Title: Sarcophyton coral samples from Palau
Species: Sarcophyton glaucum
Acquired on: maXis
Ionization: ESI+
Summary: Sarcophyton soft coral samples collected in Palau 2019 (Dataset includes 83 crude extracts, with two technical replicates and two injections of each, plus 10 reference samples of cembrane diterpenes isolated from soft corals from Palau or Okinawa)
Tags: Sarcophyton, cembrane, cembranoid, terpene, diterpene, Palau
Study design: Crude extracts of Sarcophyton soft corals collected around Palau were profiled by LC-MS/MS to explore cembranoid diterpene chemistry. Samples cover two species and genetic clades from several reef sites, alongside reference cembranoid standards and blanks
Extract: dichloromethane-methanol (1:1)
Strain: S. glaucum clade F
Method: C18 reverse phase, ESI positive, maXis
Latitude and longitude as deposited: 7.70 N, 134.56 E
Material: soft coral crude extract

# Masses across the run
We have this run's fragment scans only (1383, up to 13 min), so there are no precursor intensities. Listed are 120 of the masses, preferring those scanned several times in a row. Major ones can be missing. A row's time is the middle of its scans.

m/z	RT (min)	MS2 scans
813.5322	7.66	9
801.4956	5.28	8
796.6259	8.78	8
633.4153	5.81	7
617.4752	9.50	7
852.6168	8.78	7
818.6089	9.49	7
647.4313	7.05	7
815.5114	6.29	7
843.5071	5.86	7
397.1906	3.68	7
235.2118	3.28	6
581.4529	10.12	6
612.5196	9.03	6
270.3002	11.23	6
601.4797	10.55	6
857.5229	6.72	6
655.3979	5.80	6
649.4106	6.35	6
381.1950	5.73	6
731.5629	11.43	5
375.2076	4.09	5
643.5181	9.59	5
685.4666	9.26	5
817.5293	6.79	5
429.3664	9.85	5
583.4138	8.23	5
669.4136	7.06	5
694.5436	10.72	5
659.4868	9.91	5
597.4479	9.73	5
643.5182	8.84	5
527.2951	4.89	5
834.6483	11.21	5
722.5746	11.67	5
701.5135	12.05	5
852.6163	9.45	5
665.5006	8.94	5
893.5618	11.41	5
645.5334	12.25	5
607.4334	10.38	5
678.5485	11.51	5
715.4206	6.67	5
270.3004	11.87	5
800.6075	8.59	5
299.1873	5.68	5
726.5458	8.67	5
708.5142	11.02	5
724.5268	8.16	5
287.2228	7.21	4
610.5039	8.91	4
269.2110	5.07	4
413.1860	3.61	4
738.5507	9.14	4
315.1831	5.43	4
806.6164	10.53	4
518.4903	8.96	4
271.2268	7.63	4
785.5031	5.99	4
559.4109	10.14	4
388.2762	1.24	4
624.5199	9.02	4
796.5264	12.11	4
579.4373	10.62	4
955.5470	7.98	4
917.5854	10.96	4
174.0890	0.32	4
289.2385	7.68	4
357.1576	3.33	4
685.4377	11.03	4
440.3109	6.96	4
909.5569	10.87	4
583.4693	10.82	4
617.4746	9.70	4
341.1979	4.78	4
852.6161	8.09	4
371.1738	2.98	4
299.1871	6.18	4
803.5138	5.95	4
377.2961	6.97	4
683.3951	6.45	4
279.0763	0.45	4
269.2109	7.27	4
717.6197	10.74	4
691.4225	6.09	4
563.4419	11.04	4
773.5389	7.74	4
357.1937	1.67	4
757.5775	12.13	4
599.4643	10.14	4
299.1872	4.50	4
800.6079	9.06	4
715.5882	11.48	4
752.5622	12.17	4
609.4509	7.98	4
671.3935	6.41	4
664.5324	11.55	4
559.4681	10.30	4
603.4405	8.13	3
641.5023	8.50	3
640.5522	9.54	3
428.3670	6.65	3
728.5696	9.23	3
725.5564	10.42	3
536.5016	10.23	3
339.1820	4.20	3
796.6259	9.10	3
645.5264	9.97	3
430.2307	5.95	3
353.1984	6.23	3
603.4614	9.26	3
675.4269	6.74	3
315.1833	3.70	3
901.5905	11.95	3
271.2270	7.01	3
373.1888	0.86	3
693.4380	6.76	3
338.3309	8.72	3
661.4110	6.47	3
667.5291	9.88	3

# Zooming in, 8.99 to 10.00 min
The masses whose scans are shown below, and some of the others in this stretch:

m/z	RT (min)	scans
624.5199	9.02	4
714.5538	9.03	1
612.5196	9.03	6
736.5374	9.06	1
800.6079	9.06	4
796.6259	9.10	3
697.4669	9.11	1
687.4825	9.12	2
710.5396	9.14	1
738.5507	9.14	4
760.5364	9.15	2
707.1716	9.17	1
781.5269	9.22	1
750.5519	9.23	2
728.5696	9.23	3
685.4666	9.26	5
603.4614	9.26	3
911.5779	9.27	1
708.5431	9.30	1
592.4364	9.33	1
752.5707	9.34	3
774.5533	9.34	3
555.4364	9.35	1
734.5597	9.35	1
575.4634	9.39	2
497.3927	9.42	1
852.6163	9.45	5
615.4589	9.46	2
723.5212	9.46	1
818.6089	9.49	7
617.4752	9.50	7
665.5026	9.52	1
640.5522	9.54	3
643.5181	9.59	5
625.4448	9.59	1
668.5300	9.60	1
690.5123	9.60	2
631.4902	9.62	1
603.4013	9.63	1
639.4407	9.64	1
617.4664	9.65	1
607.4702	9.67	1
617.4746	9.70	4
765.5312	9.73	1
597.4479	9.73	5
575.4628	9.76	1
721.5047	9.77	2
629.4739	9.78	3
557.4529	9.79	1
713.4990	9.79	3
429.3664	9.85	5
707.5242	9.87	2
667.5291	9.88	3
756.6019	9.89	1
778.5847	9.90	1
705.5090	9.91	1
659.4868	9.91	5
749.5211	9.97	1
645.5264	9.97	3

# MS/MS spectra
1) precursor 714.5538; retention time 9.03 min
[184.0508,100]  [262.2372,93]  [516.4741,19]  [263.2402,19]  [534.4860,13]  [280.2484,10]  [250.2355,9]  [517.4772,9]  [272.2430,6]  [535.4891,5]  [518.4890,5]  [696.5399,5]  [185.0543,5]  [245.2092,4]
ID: Tentative composition C40H76NO9+.

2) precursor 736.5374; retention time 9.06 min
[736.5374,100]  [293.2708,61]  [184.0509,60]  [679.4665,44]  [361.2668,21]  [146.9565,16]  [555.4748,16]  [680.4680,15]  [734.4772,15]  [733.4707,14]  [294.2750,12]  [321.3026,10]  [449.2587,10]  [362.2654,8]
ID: Tentative composition C40H75NNaO9+. This ion alone may not settle the call.

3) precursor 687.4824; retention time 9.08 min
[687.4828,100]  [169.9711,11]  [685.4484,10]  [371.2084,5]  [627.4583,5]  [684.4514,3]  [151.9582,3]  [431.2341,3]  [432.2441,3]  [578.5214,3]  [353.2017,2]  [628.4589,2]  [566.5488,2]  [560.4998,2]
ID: Tentative composition C39H68NaO8+.

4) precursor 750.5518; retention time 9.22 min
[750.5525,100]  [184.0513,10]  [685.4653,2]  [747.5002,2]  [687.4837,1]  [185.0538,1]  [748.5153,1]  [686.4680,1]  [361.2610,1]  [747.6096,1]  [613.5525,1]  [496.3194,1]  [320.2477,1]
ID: Likely the lipid HexCer 35:2;O3 (C41H77NO9, [M+Na]+). This ion alone may not settle the call.
Peaks:
  750.5525 = C41H77NNaO9+ precursor
  613.5525 = C39H74NaO3+
  184.0513 = C12H8O2+•

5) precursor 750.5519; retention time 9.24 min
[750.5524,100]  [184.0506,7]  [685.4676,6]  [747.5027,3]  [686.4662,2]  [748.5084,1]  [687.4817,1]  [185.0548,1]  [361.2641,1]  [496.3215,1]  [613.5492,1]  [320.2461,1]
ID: Tentative composition C41H77NNaO9+. This ion alone may not settle the call.

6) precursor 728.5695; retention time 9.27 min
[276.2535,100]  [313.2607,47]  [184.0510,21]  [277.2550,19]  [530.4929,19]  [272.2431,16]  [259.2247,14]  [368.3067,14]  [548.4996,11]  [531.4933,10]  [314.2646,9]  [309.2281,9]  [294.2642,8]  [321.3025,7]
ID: Elutes with scan 4, and the two masses fit one molecule, C41H77NO9, as [M+Na]+ there and [M+H]+ here. Likely the lipid HexCer 35:2;O3 (C41H77NO9, [M+H]+). This scan alone may not settle the call.
Peaks:
  531.4933 = C39H63+
  530.4929 = C35H64NO2+
  368.3067 = C26H40O+•
  309.2281 = C15H33O6+
  276.2535 = C15H34NO3+
  184.0510 = C12H8O2+•

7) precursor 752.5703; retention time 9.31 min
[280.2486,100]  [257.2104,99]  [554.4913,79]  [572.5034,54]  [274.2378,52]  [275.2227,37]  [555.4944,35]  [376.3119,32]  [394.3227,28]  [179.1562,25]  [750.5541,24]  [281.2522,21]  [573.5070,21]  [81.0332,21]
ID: Tentative composition C43H78NO9+. This ion alone may not settle the call.
Peaks:
  572.5034 = C37H66NO3+
  394.3227 = C28H42O+•
  376.3119 = C28H40+•
  274.2378 = C15H32NO3+
  257.2104 = C15H29O3+
  81.0332 = C5H5O+

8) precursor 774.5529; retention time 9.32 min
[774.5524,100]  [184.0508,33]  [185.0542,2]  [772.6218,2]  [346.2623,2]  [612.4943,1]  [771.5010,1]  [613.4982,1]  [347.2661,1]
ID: Tentative composition C43H77NNaO9+. This scan alone may not settle the call.

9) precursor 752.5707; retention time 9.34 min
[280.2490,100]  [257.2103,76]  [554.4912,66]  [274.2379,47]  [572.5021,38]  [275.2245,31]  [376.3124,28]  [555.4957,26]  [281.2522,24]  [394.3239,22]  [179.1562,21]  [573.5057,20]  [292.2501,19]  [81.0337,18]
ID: Tentative composition C43H78NO9+. This ion alone may not settle the call.
Peaks:
  572.5021 = C37H66NO3+
  394.3239 = C28H42O+•
  376.3124 = C28H40+•
  275.2245 = C18H29NO+•
  274.2379 = C15H32NO3+
  257.2103 = C15H29O3+
  81.0337 = C5H5O+

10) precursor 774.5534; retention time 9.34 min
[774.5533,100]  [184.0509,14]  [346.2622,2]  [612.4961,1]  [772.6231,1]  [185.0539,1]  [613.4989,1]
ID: Likely the lipid HexCer 37:4;O3 (C43H77NO9, [M+Na]+). This scan alone may not settle the call.
Peaks:
  774.5533 = C43H77NNaO9+ precursor
  612.4961 = C37H67NNaO4+
  184.0509 = C12H8O2+•

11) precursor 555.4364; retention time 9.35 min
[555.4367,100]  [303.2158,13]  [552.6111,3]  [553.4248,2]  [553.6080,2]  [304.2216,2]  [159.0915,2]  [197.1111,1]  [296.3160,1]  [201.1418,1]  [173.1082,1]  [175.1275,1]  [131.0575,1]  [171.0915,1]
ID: By mass alone: 171.0915 C11H11N2+.

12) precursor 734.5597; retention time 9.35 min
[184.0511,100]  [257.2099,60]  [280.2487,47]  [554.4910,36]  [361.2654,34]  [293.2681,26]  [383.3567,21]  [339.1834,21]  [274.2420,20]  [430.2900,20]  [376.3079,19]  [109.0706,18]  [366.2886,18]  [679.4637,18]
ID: No annotation.

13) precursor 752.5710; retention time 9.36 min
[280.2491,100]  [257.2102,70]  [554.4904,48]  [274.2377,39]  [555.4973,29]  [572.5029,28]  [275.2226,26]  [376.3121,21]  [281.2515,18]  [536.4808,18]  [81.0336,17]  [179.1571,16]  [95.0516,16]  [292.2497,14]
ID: Tentative composition C43H78NO9+. This ion alone may not settle the call.
Peaks:
  572.5029 = C37H66NO3+
  555.4973 = C34H67O5+
  376.3121 = C28H40+•
  275.2226 = C15H31O4+
  274.2377 = C15H32NO3+
  257.2102 = C15H29O3+
  81.0336 = C5H5O+

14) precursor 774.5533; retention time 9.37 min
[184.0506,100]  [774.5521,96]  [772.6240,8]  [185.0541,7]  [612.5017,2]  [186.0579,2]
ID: Tentative composition C43H77NNaO9+. This scan alone may not settle the call.

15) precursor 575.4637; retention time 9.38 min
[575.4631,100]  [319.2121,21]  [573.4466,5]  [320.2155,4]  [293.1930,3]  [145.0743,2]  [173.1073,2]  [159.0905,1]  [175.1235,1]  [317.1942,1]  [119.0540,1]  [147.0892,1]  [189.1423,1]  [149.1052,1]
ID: By mass alone: 173.1073 C11H13N2+. Candidate ion formulas, none certain: C31H63N2O7+ 0.17.

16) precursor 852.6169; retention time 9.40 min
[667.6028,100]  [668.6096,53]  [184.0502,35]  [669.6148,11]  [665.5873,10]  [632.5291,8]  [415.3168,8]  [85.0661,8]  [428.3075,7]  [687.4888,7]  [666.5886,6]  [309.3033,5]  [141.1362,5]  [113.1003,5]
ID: Tentative composition C48H87NO9P+.
Peaks:
  668.6096 = C41H83NO3P+
  667.6028 = C45H79O3+
  665.5873 = C45H77O3+

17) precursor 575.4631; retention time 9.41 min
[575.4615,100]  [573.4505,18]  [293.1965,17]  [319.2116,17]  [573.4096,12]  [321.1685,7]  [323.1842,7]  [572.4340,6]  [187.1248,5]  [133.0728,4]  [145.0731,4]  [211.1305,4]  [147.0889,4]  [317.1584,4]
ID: No annotation.

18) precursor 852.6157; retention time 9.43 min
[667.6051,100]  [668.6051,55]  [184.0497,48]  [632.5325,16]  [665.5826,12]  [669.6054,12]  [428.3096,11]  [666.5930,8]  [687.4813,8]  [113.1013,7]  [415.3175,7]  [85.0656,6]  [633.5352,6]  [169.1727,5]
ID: Tentative composition C48H87NO9P+.
Peaks:
  669.6054 = C44H79NO3+•
  666.5930 = C41H81NO3P+
  665.5826 = C38H82O6P+
  85.0656 = C5H9O+

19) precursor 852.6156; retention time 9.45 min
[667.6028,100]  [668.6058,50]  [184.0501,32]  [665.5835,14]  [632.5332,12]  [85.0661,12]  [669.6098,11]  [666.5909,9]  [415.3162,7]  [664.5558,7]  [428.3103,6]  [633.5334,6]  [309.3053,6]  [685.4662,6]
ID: Tentative composition C48H87NO9P+.
Peaks:
  667.6028 = C45H79O3+
  665.5835 = C38H82O6P+

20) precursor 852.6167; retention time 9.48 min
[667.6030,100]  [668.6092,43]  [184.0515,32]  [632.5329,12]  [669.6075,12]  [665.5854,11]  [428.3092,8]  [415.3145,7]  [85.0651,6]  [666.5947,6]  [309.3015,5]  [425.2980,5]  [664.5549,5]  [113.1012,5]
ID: Tentative composition C48H87NO9P+.
Peaks:
  667.6030 = C45H79O3+
  666.5947 = C41H81NO3P+
  85.0651 = C5H9O+

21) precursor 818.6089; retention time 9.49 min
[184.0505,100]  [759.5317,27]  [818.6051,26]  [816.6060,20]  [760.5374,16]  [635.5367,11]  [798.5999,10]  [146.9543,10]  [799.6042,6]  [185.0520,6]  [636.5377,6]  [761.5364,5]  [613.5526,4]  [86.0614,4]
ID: Precursor loses HF to 798.5999, C3H9N to 759.5317.

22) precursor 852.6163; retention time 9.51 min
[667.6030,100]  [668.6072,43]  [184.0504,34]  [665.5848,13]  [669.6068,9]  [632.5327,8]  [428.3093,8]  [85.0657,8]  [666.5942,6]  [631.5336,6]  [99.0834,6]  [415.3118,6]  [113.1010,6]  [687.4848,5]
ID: Tentative composition C48H87NO9P+.
Peaks:
  667.6030 = C45H79O3+
  666.5942 = C41H81NO3P+
  85.0657 = C5H9O+

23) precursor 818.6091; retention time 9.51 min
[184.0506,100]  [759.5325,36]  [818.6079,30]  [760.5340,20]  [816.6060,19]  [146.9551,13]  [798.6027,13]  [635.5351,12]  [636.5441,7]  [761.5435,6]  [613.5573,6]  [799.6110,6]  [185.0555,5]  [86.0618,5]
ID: Precursor loses HF to 798.6027, C3H9N to 759.5325.

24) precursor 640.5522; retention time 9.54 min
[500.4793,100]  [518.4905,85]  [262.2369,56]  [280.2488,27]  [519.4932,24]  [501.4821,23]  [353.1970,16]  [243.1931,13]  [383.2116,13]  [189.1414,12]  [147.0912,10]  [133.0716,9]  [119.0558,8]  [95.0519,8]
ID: No confident match or formula.

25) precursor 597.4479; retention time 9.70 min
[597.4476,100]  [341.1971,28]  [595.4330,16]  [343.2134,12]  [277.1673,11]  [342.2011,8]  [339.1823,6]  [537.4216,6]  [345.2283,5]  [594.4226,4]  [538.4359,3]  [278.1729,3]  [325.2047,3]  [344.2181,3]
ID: Candidate ion formulas, none certain: C33H61N2O7+ 0.78. Top candidate: [M+H]+ of C33H60N2O7. Under C33H61N2O7+: fragment formulas: 345.2283 C18H33O6+, 341.1971 C18H29O6+.

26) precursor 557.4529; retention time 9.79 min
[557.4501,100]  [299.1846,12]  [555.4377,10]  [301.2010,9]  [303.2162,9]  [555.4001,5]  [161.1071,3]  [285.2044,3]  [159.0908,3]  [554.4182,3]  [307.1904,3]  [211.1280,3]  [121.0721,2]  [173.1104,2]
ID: By mass alone: 161.1071 C10H13N2+. Candidate ion formulas, none certain: C31H61N2O6+ 0.20.

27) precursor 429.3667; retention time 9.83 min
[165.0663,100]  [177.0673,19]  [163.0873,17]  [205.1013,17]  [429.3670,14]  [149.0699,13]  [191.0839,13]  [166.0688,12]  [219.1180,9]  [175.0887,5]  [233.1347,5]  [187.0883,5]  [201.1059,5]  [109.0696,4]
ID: No confident match or formula.

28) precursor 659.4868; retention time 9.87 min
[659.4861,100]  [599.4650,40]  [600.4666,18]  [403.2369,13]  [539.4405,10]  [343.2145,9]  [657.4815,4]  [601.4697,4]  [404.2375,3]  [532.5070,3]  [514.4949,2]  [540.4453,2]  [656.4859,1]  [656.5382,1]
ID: Tentative composition C38H68NaO7+.

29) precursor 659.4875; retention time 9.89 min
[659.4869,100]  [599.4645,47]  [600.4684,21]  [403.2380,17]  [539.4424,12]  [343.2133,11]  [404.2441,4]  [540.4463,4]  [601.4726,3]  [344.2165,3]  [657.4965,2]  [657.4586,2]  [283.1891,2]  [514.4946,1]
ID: Tentative composition C38H68NaO7+.
Peaks:
  659.4869 = C38H68NaO7+ precursor
  599.4645 = C36H64NaO5+ loss of C2H4O2
  539.4424 = C34H60NaO3+

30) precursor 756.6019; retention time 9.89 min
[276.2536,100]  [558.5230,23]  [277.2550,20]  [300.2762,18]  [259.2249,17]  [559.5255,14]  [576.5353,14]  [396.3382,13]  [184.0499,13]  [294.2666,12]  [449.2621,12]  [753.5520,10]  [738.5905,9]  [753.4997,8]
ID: Tentative composition C43H82NO9+. This scan alone may not settle the call.
Peaks:
  738.5905 = C43H80NO8+ loss of H2O
  576.5353 = C37H70NO3+
  559.5255 = C41H67+
  558.5230 = C37H68NO2+
  396.3382 = C28H44O+•
  276.2536 = C15H34NO3+

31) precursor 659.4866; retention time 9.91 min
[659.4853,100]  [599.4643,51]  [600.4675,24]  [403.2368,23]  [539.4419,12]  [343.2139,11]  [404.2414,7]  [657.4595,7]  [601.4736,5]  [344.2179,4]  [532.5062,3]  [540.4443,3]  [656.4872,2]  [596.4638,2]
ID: Tentative composition C38H68NaO7+.

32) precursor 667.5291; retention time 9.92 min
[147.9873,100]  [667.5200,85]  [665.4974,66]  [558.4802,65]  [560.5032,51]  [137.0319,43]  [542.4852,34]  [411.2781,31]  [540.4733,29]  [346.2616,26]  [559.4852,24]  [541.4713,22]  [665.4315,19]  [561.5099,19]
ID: Unknown.

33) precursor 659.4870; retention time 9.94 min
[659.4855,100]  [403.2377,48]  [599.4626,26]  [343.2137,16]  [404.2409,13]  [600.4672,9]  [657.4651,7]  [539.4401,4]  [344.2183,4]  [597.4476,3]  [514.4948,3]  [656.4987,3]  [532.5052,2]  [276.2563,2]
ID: Tentative composition C38H68NaO7+.

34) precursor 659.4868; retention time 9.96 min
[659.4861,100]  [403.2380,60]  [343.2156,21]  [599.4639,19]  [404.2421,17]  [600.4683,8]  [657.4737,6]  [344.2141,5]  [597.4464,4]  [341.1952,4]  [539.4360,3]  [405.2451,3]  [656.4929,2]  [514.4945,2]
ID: Tentative composition C38H68NaO7+.

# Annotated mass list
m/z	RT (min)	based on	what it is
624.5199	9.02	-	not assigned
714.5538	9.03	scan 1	tentatively C40H76NO9+
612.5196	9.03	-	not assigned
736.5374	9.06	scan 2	tentatively C40H75NNaO9+
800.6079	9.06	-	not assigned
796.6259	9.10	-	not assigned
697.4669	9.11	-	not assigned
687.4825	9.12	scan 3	tentatively C39H68NaO8+
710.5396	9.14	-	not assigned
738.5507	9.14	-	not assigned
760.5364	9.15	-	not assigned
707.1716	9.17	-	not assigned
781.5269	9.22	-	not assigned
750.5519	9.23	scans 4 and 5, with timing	probably [M+Na]+ of the molecule that gives 728.5696 (likely HexCer 35:2;O3)
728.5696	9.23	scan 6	likely HexCer 35:2;O3, C41H77NO9 [M+H]+
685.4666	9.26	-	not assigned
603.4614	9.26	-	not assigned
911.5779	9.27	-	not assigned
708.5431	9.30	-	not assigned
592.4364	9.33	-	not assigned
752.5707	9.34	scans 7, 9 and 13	tentatively C43H78NO9+
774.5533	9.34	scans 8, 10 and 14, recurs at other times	likely HexCer 37:4;O3, C43H77NO9 [M+Na]+ (perhaps background, or a peak's tail)
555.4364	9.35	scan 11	not assigned
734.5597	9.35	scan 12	not assigned
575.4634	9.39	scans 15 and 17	not assigned
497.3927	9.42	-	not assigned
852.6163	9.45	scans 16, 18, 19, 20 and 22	tentatively C48H87NO9P+
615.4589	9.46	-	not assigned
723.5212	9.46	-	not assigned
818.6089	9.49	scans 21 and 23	not assigned
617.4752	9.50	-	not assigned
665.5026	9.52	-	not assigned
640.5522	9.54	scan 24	not assigned
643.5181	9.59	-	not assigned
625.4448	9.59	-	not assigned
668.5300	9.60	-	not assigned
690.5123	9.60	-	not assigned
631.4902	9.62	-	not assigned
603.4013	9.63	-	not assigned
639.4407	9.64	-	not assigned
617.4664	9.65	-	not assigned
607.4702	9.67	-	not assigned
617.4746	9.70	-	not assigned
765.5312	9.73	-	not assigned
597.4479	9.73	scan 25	not assigned
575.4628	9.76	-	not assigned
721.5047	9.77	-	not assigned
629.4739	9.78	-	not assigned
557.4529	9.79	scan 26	not assigned
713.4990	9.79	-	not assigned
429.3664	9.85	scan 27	not assigned
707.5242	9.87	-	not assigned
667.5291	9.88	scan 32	not assigned
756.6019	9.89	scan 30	tentatively C43H82NO9+
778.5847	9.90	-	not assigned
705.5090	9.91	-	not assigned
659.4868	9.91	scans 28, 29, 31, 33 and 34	tentatively C38H68NaO7+
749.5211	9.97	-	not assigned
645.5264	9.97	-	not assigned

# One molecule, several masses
- At 9.23 min, 2 masses probably come from one molecule, likely HexCer 35:2;O3 (C41H77NO9): 728.5696 [M+H]+ and 750.5519 [M+Na]+.